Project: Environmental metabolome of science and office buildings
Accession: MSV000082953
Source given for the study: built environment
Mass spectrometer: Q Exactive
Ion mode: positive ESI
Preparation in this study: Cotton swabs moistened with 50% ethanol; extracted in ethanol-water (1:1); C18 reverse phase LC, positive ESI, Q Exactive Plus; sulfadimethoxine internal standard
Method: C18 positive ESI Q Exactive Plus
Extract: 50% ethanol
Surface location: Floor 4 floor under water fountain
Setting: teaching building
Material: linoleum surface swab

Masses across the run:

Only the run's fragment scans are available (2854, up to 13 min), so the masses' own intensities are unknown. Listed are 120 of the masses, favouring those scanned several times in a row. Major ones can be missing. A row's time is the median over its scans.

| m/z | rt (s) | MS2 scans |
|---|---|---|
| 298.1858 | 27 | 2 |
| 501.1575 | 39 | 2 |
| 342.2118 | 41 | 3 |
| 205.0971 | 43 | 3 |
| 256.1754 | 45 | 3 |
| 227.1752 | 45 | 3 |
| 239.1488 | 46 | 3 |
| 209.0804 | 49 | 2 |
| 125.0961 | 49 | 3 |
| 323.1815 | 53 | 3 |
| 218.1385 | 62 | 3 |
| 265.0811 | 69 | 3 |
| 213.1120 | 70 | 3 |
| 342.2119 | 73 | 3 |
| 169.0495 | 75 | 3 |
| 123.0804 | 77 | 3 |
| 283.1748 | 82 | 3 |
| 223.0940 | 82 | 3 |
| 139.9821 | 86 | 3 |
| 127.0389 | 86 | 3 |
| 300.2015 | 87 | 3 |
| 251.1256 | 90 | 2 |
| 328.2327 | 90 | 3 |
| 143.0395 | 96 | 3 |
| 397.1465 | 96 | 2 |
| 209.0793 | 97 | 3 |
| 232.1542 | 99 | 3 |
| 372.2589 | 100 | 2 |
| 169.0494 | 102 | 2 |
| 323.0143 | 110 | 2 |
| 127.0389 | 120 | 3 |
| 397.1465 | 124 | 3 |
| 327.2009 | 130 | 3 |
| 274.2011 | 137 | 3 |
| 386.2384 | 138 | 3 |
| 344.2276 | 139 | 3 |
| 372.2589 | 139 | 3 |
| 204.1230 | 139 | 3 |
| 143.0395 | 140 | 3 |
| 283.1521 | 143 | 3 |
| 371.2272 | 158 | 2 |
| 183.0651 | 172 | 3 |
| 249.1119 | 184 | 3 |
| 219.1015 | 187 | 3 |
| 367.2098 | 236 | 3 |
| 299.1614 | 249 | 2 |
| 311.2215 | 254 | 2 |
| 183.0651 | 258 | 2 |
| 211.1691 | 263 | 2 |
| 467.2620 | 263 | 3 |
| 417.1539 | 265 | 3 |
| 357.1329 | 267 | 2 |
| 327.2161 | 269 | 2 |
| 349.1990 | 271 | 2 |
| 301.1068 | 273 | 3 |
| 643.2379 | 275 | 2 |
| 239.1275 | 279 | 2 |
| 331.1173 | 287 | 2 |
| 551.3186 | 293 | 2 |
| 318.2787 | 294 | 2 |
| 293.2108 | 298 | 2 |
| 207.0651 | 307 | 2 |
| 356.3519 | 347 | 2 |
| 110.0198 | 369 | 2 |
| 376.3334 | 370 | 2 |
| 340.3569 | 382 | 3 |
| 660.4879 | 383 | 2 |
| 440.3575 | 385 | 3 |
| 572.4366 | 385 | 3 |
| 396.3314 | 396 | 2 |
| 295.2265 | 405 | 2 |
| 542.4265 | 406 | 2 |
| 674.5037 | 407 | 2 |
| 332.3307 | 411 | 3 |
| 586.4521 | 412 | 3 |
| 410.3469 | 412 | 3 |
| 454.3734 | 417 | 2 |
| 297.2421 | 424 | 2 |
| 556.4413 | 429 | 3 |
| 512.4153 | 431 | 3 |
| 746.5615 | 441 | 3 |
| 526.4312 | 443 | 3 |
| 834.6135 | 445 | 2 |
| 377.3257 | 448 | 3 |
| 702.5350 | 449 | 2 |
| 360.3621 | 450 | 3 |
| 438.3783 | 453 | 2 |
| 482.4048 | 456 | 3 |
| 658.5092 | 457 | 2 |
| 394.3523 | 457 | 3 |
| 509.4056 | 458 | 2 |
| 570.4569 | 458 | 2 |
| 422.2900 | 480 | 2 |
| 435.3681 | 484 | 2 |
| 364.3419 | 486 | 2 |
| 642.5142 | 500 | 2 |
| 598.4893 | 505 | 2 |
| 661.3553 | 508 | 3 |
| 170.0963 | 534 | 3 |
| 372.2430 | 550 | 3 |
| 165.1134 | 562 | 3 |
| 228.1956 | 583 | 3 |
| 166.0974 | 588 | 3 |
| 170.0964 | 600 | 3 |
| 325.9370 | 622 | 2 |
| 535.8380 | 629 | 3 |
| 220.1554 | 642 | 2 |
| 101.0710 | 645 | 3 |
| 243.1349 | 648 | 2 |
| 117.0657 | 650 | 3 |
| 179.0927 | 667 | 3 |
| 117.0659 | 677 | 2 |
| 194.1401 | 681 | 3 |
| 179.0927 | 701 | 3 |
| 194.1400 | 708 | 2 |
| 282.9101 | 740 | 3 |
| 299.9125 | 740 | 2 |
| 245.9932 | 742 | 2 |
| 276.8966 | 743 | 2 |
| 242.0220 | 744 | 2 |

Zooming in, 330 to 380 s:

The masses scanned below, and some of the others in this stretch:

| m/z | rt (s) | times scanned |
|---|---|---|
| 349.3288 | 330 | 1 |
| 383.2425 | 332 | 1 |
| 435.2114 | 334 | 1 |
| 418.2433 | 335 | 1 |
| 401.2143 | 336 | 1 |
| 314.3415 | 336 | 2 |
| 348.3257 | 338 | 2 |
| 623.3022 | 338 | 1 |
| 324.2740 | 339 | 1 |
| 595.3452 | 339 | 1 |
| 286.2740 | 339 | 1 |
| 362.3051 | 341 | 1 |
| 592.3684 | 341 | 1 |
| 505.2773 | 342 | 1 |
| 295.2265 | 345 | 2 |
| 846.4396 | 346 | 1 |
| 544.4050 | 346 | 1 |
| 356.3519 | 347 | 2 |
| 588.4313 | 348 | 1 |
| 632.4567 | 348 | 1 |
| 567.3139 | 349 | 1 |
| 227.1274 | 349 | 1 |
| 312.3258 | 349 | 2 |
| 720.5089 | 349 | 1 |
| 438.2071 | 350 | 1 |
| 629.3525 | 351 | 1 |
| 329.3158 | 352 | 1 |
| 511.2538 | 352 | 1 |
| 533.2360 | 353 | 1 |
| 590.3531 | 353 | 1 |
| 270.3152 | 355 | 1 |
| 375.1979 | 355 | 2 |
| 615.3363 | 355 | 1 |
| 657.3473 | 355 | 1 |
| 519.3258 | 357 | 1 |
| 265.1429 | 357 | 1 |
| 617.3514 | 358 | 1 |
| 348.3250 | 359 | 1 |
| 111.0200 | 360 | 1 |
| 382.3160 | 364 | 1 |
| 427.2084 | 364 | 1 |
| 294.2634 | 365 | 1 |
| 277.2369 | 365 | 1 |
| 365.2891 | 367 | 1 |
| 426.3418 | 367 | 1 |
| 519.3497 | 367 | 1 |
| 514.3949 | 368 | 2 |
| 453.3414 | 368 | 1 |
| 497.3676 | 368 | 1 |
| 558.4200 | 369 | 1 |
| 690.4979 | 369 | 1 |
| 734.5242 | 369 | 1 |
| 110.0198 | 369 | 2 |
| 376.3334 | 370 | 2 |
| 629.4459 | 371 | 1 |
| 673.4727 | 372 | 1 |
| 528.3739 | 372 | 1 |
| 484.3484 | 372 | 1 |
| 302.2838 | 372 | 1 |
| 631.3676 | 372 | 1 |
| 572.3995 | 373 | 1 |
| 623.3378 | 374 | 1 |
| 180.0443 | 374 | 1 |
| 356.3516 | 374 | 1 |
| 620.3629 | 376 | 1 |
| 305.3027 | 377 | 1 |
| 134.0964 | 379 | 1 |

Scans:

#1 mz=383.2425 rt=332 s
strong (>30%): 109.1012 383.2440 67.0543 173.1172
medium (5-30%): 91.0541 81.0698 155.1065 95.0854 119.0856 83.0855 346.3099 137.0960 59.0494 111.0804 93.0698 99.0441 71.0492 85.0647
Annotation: Tentative composition C21H35O6+. Another ion of the same compound would help confirm this. (p = 0.77).
Peak assignments:
- 59.0494: C3H7O+
- 67.0543: C5H7+
- 71.0492: C4H7O+
- 81.0698: C6H9+
- 83.0855: C6H11+
- 85.0647: C5H9O+
- 91.0541: C7H7+
- 93.0698: C7H9+
- 95.0854: C7H11+
- 99.0441: C5H7O2+
- 109.1012: C8H13+
- 111.0804: C7H11O+
- 119.0856: C9H11+
- 137.0960: C9H13O+
- 155.1065: C9H15O2+
- 173.1172: C9H17O3+
- 383.2440: C21H35O6+ precursor

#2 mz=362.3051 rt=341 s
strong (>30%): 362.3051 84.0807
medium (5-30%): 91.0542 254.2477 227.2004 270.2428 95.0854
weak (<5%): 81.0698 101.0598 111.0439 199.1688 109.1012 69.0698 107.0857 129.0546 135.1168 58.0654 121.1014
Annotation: Ion formula C23H40NO2+; adduct and structure open. (p = 1.00). Likely class: Benzene and substituted derivatives.
Peak assignments:
- 58.0654: C3H8N+
- 69.0698: C5H9+
- 81.0698: C6H9+
- 84.0807: C5H10N+
- 91.0542: C7H7+
- 95.0854: C7H11+
- 101.0598: C5H9O2+
- 107.0857: C8H11+
- 109.1012: C8H13+
- 111.0439: C6H7O2+
- 121.1014: C9H13+
- 135.1168: C10H15+
- 199.1688: C12H23O2+ loss of C11H17N
- 227.2004: C14H27O2+ loss of C9H13N
- 254.2477: C16H32NO+ loss of C7H8O
- 270.2428: C16H32NO2+ loss of C7H8
- 362.3051: C23H40NO2+ precursor

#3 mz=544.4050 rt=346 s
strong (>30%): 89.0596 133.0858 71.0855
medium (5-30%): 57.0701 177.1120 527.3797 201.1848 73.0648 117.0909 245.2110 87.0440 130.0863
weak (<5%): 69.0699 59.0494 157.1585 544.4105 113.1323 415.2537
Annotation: Ion formula C26H58NO10+; adduct and structure open. (p = 1.00). Likely class: Organooxygen compounds.
Peak assignments:
- 57.0701: C4H9+
- 59.0494: C3H7O+
- 69.0699: C5H9+
- 71.0855: C5H11+
- 73.0648: C4H9O+
- 87.0440: C4H7O2+
- 89.0596: C4H9O2+
- 113.1323: C8H17+
- 117.0909: C6H13O2+
- 133.0858: C6H13O3+
- 157.1585: C10H21O+
- 177.1120: C8H17O4+
- 201.1848: C12H25O2+
- 245.2110: C14H29O3+
- 527.3797: C26H55O10+ loss of NH3
- 544.4105: C26H58NO10+ precursor

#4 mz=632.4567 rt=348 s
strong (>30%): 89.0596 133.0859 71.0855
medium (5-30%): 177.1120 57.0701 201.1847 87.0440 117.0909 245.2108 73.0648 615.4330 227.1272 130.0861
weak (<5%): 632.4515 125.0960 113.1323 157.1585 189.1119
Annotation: Ion formula C30H66NO12+; adduct and structure open. (p = 0.99). Likely class: Organooxygen compounds.
Peak assignments:
- 57.0701: C4H9+
- 71.0855: C5H11+
- 73.0648: C4H9O+
- 87.0440: C4H7O2+
- 89.0596: C4H9O2+
- 113.1323: C8H17+
- 117.0909: C6H13O2+
- 125.0960: C8H13O+
- 133.0859: C6H13O3+
- 157.1585: C10H21O+
- 177.1120: C8H17O4+
- 201.1847: C12H25O2+
- 227.1272: C12H19O4+
- 245.2108: C14H29O3+
- 632.4515: C30H66NO12+ precursor

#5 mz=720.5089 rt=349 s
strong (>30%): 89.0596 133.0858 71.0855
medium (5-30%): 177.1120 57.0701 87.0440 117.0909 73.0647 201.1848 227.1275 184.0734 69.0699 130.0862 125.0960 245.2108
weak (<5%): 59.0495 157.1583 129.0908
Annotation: C34H74NO14+; most likely C34H70O14 as [M+NH4]+. No structure assigned. (p = 0.92).
Peak assignments:
- 57.0701: C4H9+
- 59.0495: C3H7O+
- 69.0699: C5H9+
- 71.0855: C5H11+
- 73.0647: C4H9O+
- 87.0440: C4H7O2+
- 89.0596: C4H9O2+
- 117.0909: C6H13O2+
- 125.0960: C8H13O+
- 129.0908: C7H13O2+
- 133.0858: C6H13O3+
- 157.1583: C10H21O+
- 177.1120: C8H17O4+
- 201.1848: C12H25O2+
- 227.1275: C12H19O4+
- 245.2108: C14H29O3+
Chance of each structure for C34H70O14 [M+NH4]+:
- CCCCCCCCOCCOCCOCCOCCOCCOCCOCCOCCOCCOCCOCCOCCOCCO (43%)
- other (57%)

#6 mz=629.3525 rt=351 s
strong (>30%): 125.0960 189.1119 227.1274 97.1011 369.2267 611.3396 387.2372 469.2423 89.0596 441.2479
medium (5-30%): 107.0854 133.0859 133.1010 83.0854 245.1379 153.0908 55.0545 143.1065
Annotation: Formula only (level 4): C32H52O12, [M+H]+.
Peak assignments:
- 55.0545: C4H7+
- 83.0854: C6H11+
- 89.0596: C4H9O2+
- 97.1011: C7H13+
- 107.0854: C8H11+
- 125.0960: C8H13O+
- 133.0859: C6H13O3+
- 133.1010: C10H13+
- 143.1065: C8H15O2+
- 153.0908: C9H13O2+
- 189.1119: C9H17O4+
- 227.1274: C12H19O4+
- 245.1379: C12H21O5+
- 369.2267: C20H33O6+
- 387.2372: C20H35O7+
- 441.2479: C23H37O8+ loss of C9H16O4
- 469.2423: C24H37O9+ loss of C8H16O3

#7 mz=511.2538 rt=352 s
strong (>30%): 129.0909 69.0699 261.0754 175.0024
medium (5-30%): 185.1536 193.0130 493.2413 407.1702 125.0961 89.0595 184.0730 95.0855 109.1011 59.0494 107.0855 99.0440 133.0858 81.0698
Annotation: Tentative composition C26H39O10+. (p = 0.87).
Peak assignments:
- 59.0494: C3H7O+
- 69.0699: C5H9+
- 81.0698: C6H9+
- 89.0595: C4H9O2+
- 95.0855: C7H11+
- 99.0440: C5H7O2+
- 107.0855: C8H11+
- 109.1011: C8H13+
- 125.0961: C8H13O+
- 129.0909: C7H13O2+
- 133.0858: C6H13O3+
- 185.1536: C11H21O2+
- 193.0130: C9H5O5+
- 261.0754: C14H13O5+
- 407.1702: C21H27O8+ loss of C5H12O2
- 493.2413: C26H37O9+ loss of H2O

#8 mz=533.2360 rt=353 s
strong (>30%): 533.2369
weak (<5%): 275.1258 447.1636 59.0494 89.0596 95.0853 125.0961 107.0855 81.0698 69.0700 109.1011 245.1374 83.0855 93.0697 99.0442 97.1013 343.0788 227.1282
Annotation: Tentative composition C26H38NaO10+. Another ion of the same compound would help confirm this. (p = 0.86).
Peak assignments:
- 59.0494: C3H7O+
- 69.0700: C5H9+
- 81.0698: C6H9+
- 83.0855: C6H11+
- 89.0596: C4H9O2+
- 93.0697: C7H9+
- 95.0853: C7H11+
- 97.1013: C7H13+
- 99.0442: C5H7O2+
- 107.0855: C8H11+
- 109.1011: C8H13+
- 125.0961: C8H13O+
- 227.1282: C12H19O4+
- 245.1374: C12H21O5+
- 275.1258: C14H20NaO4+
- 343.0788: C16H16NaO7+ loss of C10H22O3
- 533.2369: C26H38NaO10+ precursor

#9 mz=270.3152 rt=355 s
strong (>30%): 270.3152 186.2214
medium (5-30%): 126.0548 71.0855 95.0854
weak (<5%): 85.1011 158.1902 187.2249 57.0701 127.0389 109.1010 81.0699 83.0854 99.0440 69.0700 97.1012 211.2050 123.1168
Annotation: C18H40N+; most likely C18H40N as [M]+. No structure assigned. (p = 0.74).
Peak assignments:
- 57.0701: C4H9+
- 71.0855: C5H11+ loss of C13H29N
- 85.1011: C6H13+ loss of C12H27N
- 158.1902: C10H24N+ loss of C8H16
- 186.2214: C12H28N+ loss of C6H12
- 270.3152: C18H40N+ precursor

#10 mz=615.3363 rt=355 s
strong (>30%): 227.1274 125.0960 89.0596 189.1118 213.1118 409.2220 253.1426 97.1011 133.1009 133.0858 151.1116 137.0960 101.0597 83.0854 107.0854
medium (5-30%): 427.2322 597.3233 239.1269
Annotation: C31H51O12+; most likely C31H50O12 as [M+H]+. No structure assigned. (p = 0.78).
Peak assignments:
- 83.0854: C6H11+
- 89.0596: C4H9O2+
- 97.1011: C7H13+
- 101.0597: C5H9O2+
- 107.0854: C8H11+
- 125.0960: C8H13O+
- 133.0858: C6H13O3+
- 133.1009: C10H13+
- 137.0960: C9H13O+
- 151.1116: C10H15O+
- 189.1118: C9H17O4+
- 213.1118: C11H17O4+
- 227.1274: C12H19O4+
- 239.1269: C13H19O4+
- 253.1426: C14H21O4+
- 409.2220: C22H33O7+
- 427.2322: C22H35O8+ loss of C9H16O4

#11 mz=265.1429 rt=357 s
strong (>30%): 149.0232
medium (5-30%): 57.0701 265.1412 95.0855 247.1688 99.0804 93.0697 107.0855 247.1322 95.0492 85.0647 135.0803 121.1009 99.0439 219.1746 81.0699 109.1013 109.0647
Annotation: Ion formula C15H21O4+; adduct and structure open. (p = 1.00). Likely class: Benzene and substituted derivatives.
Peak assignments:
- 57.0701: C4H9+
- 81.0699: C6H9+ loss of C9H12O4
- 85.0647: C5H9O+ loss of C10H12O3
- 93.0697: C7H9+ loss of C8H12O4
- 95.0492: C6H7O+ loss of C9H14O3
- 95.0855: C7H11+ loss of C8H10O4
- 99.0439: C5H7O2+ loss of C10H14O2
- 99.0804: C6H11O+ loss of C9H10O3
- 107.0855: C8H11+ loss of C7H10O4
- 109.0647: C7H9O+ loss of C8H12O3
- 109.1013: C8H13+ loss of C7H8O4
- 121.1009: C9H13+ loss of C6H8O4
- 135.0803: C9H11O+ loss of C6H10O3
- 149.0232: C8H5O3+ loss of C7H16O
- 247.1322: C15H19O3+ loss of H2O
- 265.1412: C15H21O4+ precursor

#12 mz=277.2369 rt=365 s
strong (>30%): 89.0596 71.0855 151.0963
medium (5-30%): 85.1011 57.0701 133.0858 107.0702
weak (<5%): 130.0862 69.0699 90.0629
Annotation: Ion formula C15H33O4+; adduct and structure open. (p = 1.00). Likely class: Organooxygen compounds.
Peak assignments:
- 57.0701: C4H9+
- 71.0855: C5H11+
- 85.1011: C6H13+ loss of C9H20O4
- 107.0702: C4H11O3+ loss of C11H22O
- 151.0963: C6H15O4+ loss of C9H18

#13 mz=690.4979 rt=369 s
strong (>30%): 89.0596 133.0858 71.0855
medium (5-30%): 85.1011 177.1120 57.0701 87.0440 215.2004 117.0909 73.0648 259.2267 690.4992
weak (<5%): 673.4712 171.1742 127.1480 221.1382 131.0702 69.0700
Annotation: Tentatively CCCCCCCCCOCCOCCOCCOCCOCCOCCOCCOCCOCCOCCOCCOCCO (C33H68O13, [M+NH4]+). (p = 0.53). Likely class: Organooxygen compounds.
Peak assignments:
- 57.0701: C4H9+
- 71.0855: C5H11+
- 73.0648: C4H9O+
- 85.1011: C6H13+
- 87.0440: C4H7O2+
- 89.0596: C4H9O2+
- 117.0909: C6H13O2+
- 127.1480: C9H19+
- 133.0858: C6H13O3+
- 171.1742: C11H23O+
- 177.1120: C8H17O4+
- 215.2004: C13H27O2+
- 259.2267: C15H31O3+
- 673.4712: C33H69O13+ loss of NH3
- 690.4992: C33H72NO13+ precursor
Chance of each structure for C33H68O13 [M+NH4]+:
- CCCCCCCCCOCCOCCOCCOCCOCCOCCOCCOCCOCCOCCOCCOCCO (53%)
- other (47%)

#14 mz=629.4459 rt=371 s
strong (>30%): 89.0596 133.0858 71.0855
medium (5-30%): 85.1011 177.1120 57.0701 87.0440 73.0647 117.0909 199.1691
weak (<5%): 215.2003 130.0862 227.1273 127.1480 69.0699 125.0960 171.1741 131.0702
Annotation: Tentatively CCCCCCCCCOCCOCCOCCOCCOCCOCCOCCOCCOCCOCCOCCO or a related isomer (C31H64O12, [M+H]+). (p = 0.52).
Peak assignments:
- 57.0701: C4H9+
- 71.0855: C5H11+
- 73.0647: C4H9O+
- 85.1011: C6H13+
- 87.0440: C4H7O2+
- 89.0596: C4H9O2+
- 117.0909: C6H13O2+
- 133.0858: C6H13O3+
- 177.1120: C8H17O4+
- 199.1691: C12H23O2+
- 215.2003: C13H27O2+
- 227.1273: C12H19O4+
Chance of each structure for C31H64O12 [M+H]+:
- CCCCCCCCCOCCOCCOCCOCCOCCOCCOCCOCCOCCOCCOCCO (38%)
- other (62%)

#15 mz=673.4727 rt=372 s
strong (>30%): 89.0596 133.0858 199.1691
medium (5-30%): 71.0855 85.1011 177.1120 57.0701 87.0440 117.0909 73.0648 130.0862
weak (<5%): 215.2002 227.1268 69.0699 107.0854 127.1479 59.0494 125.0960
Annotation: Appears at about the same time as scan 13, and together they fit one molecule, C33H68O13, as [M+NH4]+ there and [M+H]+ here. That would make the ion C33H69O13+.
Peak assignments:
- 57.0701: C4H9+
- 71.0855: C5H11+
- 73.0648: C4H9O+
- 85.1011: C6H13+
- 87.0440: C4H7O2+
- 89.0596: C4H9O2+
- 117.0909: C6H13O2+
- 133.0858: C6H13O3+
- 177.1120: C8H17O4+
- 199.1691: C12H23O2+
- 215.2002: C13H27O2+
- 227.1268: C12H19O4+

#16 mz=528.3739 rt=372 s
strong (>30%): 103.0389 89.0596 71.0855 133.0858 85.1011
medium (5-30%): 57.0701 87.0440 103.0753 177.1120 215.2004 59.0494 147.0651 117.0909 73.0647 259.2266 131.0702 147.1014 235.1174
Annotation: Tentatively CCCCCCCCCOCCOCCOCCOCCOCCOCCOCCOCC(=O)O (C25H50O10, [M+NH4]+). (p = 0.69).
Peak assignments:
- 57.0701: C4H9+
- 59.0494: C3H7O+
- 71.0855: C5H11+
- 73.0647: C4H9O+
- 85.1011: C6H13+
- 87.0440: C4H7O2+
- 89.0596: C4H9O2+
- 103.0389: C4H7O3+
- 103.0753: C5H11O2+
- 117.0909: C6H13O2+
- 131.0702: C6H11O3+
- 133.0858: C6H13O3+
- 147.0651: C6H11O4+
- 147.1014: C7H15O3+
- 177.1120: C8H17O4+
- 215.2004: C13H27O2+
- 235.1174: C10H19O6+
- 259.2266: C15H31O3+
Chance of each structure for C25H50O10 [M+NH4]+:
- CCCCCCCCCOCCOCCOCCOCCOCCOCCOCCOCC(=O)O (69%)
- other (31%)

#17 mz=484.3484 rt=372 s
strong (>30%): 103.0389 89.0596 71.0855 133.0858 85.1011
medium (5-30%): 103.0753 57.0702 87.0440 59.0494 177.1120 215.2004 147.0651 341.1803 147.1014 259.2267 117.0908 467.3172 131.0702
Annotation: C23H50NO9+; most likely C23H46O9 as [M+NH4]+. No structure assigned. (p = 0.98).
Peak assignments:
- 57.0702: C4H9+
- 59.0494: C3H7O+
- 71.0855: C5H11+
- 85.1011: C6H13+
- 87.0440: C4H7O2+
- 89.0596: C4H9O2+
- 103.0389: C4H7O3+
- 103.0753: C5H11O2+
- 117.0908: C6H13O2+
- 131.0702: C6H11O3+
- 133.0858: C6H13O3+
- 147.0651: C6H11O4+
- 147.1014: C7H15O3+
- 177.1120: C8H17O4+
- 215.2004: C13H27O2+
- 259.2267: C15H31O3+
- 341.1803: C14H29O9+ loss of C9H21N
Chance of each structure for C23H46O9 [M+NH4]+:
- CCCCCCCCCOCCOCCOCCOCCOCCOCCOCC(=O)O (in silico) (18%)
- other (82%)

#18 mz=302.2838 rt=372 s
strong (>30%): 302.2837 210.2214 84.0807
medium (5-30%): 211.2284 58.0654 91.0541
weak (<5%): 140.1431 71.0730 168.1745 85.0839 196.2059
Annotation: Ion formula C21H36N+; adduct and structure open. (p = 1.00).
Peak assignments:
- 58.0654: C3H8N+
- 84.0807: C5H10N+
- 91.0541: C7H7+
- 210.2214: C14H28N+ loss of C7H8
- 302.2837: C21H36N+ precursor

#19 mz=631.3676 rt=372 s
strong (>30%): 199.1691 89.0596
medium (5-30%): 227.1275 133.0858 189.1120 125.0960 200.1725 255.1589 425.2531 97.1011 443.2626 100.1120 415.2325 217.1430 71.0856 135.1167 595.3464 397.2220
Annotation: Tentative composition C32H55O12+.
Peak assignments:
- 71.0856: C5H11+
- 89.0596: C4H9O2+
- 97.1011: C7H13+
- 125.0960: C8H13O+
- 133.0858: C6H13O3+
- 135.1167: C10H15+
- 189.1120: C9H17O4+
- 199.1691: C12H23O2+
- 217.1430: C11H21O4+
- 227.1275: C12H19O4+
- 255.1589: C14H23O4+
- 397.2220: C21H33O7+
- 415.2325: C21H35O8+
- 425.2531: C23H37O7+
- 443.2626: C23H39O8+ loss of C9H16O4
- 595.3464: C32H51O10+ loss of 2 H2O

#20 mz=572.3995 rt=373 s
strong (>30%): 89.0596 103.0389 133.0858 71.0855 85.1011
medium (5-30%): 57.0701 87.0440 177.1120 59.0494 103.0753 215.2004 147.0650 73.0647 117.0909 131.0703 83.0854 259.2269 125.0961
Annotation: C27H58NO11+; most likely C27H54O11 as [M+NH4]+. No structure assigned. (p = 0.97).
Peak assignments:
- 57.0701: C4H9+
- 59.0494: C3H7O+
- 71.0855: C5H11+
- 73.0647: C4H9O+
- 83.0854: C6H11+
- 85.1011: C6H13+
- 87.0440: C4H7O2+
- 89.0596: C4H9O2+
- 103.0389: C4H7O3+
- 103.0753: C5H11O2+
- 117.0909: C6H13O2+
- 125.0961: C8H13O+
- 131.0703: C6H11O3+
- 133.0858: C6H13O3+
- 147.0650: C6H11O4+
- 177.1120: C8H17O4+
- 215.2004: C13H27O2+
- 259.2269: C15H31O3+
Chance of each structure for C27H54O11 [M+NH4]+:
- CCCCCCCCCOCCOCCOCCOCCOCCOCCOCCOCCOCC(=O)O (in silico) (21%)
- other (79%)

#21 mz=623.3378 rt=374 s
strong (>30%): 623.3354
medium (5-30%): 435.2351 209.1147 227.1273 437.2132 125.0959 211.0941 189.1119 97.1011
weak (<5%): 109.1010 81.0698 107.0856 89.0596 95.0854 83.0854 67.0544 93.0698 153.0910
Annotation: By mass alone: 153.0910 C9H13O2+, 125.0959 C8H13O+, 109.1010 C8H13+, 107.0856 C8H11+, 97.1011 C7H13+, 95.0854 C7H11+, 93.0698 C7H9+, 89.0596 C4H9O2+, 83.0854 C6H11+, 81.0698 C6H9+, 67.0544 C5H7+. Ranked ion formulas (unconfirmed): C31H52NaO11+, score 0.11.

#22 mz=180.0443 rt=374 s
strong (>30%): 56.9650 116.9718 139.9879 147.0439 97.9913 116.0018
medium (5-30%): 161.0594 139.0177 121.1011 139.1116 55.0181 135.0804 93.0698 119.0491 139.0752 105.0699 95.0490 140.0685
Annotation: By mass alone: 105.0699 C8H9+, 55.0181 C3H3O+.

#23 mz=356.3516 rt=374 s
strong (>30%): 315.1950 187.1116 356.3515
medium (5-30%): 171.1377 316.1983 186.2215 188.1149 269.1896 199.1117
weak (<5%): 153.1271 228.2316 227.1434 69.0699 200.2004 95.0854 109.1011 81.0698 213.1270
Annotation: Tentative composition C22H46NO2+. This scan alone may not settle the call.

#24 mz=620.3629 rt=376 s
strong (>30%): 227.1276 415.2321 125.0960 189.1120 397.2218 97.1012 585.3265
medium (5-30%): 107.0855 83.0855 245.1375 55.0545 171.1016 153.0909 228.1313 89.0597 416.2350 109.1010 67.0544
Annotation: Tentative composition C30H54NO12+.
Peak assignments:
- 55.0545: C4H7+
- 67.0544: C5H7+
- 83.0855: C6H11+
- 89.0597: C4H9O2+
- 97.1012: C7H13+
- 107.0855: C8H11+
- 109.1010: C8H13+
- 125.0960: C8H13O+
- 153.0909: C9H13O2+
- 171.1016: C9H15O3+
- 189.1120: C9H17O4+
- 227.1276: C12H19O4+
- 245.1375: C12H21O5+
- 397.2218: C21H33O7+
- 415.2321: C21H35O8+
- 585.3265: C30H49O11+ loss of H2O + NH3

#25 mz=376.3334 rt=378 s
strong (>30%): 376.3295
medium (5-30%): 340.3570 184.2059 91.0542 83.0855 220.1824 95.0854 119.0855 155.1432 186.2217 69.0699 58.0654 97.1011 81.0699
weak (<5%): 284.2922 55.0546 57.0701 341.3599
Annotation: Mass differences fit HCl to 340.3570. By mass alone: 155.1432 C10H19O+, 119.0855 C9H11+, 97.1011 C7H13+, 95.0854 C7H11+, 91.0542 C7H7+, 83.0855 C6H11+, 81.0699 C6H9+, 69.0699 C5H9+, 58.0654 C3H8N+, 57.0701 C4H9+, 55.0546 C4H7+.

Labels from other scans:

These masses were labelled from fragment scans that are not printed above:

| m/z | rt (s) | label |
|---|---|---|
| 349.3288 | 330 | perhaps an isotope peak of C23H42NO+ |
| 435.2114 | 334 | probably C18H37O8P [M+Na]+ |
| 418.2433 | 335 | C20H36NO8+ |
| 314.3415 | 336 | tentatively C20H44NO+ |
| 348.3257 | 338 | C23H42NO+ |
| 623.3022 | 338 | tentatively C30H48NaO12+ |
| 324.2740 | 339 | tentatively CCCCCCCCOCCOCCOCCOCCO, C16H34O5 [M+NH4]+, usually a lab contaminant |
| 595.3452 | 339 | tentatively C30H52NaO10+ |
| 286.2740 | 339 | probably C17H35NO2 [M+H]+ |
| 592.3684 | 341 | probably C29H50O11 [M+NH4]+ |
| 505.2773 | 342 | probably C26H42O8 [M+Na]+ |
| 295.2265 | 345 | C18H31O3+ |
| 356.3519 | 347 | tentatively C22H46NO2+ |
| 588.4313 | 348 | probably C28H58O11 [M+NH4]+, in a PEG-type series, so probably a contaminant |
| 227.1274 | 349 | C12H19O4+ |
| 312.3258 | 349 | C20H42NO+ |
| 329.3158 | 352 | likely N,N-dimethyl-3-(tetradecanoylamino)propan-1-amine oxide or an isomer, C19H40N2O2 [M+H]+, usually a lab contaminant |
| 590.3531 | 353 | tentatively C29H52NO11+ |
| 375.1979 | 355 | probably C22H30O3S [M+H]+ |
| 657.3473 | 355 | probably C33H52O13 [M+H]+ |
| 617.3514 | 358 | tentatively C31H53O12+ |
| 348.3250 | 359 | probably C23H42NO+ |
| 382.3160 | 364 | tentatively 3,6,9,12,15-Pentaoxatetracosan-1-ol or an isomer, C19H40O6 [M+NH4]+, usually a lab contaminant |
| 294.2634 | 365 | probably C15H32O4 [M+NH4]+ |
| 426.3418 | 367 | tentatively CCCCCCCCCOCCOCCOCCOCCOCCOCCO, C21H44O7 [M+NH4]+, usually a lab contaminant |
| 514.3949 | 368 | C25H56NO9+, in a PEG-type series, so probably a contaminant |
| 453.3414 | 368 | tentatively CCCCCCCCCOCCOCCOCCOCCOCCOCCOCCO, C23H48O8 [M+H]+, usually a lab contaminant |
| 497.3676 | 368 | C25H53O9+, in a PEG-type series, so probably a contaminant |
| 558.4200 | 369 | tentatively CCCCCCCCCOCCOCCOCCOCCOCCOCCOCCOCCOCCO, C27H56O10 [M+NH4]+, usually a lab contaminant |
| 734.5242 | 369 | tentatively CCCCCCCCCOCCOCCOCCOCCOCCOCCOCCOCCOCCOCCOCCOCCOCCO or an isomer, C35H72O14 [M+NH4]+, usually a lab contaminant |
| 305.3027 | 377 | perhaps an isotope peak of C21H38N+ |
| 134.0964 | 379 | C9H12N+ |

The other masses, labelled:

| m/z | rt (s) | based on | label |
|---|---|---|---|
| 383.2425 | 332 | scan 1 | tentatively C21H35O6+ |
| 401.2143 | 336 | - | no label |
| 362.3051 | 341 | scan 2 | C23H40NO2+ |
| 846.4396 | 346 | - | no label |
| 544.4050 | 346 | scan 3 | C26H58NO10+, in a PEG-type series, so probably a contaminant |
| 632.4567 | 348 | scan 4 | C30H66NO12+, in a PEG-type series, so probably a contaminant |
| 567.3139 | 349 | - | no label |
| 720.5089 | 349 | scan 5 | probably C34H70O14 [M+NH4]+, in a PEG-type series, so probably a contaminant |
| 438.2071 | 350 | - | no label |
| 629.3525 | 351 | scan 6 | probably C32H52O12 [M+H]+ |
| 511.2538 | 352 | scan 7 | tentatively C26H39O10+ |
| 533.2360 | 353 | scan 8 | tentatively C26H38NaO10+ |
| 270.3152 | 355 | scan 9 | probably C18H40N [M]+ |
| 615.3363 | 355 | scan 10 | probably C31H50O12 [M+H]+ |
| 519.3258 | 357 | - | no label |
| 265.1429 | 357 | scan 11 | C15H21O4+ |
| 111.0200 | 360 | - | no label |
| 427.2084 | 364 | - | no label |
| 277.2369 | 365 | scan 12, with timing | probably [M+H]+ of the molecule that gives 294.2634 (C15H32O4) |
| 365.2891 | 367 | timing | probably [M+H]+ of the molecule that gives 382.3160 (tentatively 3,6,9,12,15-Pentaoxatetracosan-1-ol or an isomer), usually a lab contaminant |
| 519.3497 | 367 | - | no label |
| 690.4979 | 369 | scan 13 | tentatively CCCCCCCCCOCCOCCOCCOCCOCCOCCOCCOCCOCCOCCOCCOCCO, C33H68O13 [M+NH4]+, usually a lab contaminant |
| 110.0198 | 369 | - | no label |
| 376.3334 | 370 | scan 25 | no label |
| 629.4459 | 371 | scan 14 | tentatively CCCCCCCCCOCCOCCOCCOCCOCCOCCOCCOCCOCCOCCOCCO or an isomer, C31H64O12 [M+H]+, usually a lab contaminant |
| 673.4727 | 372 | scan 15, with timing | probably [M+H]+ of the molecule that gives 690.4979 (C33H68O13), usually a lab contaminant |
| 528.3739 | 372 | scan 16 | tentatively CCCCCCCCCOCCOCCOCCOCCOCCOCCOCCOCC(=O)O, C25H50O10 [M+NH4]+, usually a lab contaminant |
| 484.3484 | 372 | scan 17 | probably C23H46O9 [M+NH4]+ |
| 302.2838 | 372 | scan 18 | C21H36N+ |
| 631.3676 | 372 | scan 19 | tentatively C32H55O12+ |
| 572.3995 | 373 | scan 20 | probably C27H54O11 [M+NH4]+ |
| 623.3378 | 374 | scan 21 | no label |
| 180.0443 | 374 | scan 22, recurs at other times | no label (perhaps background, or a peak's tail) |
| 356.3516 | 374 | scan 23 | tentatively C22H46NO2+ |
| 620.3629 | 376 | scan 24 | tentatively C30H54NO12+ |

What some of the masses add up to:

- At 364 s, 2 masses probably come from one molecule, tentatively 3,6,9,12,15-Pentaoxatetracosan-1-ol or an isomer (C19H40O6), usually a lab contaminant: 382.3160 [M+NH4]+ and 365.2891 [M+H]+.
- At 365 s, 2 masses probably come from one molecule, C15H32O4: 294.2634 [M+NH4]+ and 277.2369 [M+H]+.
- At 369 s, 2 masses probably come from one molecule, tentatively CCCCCCCCCOCCOCCOCCOCCOCCOCCOCCOCCOCCOCCOCCOCCO (C33H68O13), usually a lab contaminant: 690.4979 [M+NH4]+ and 673.4727 [M+H]+.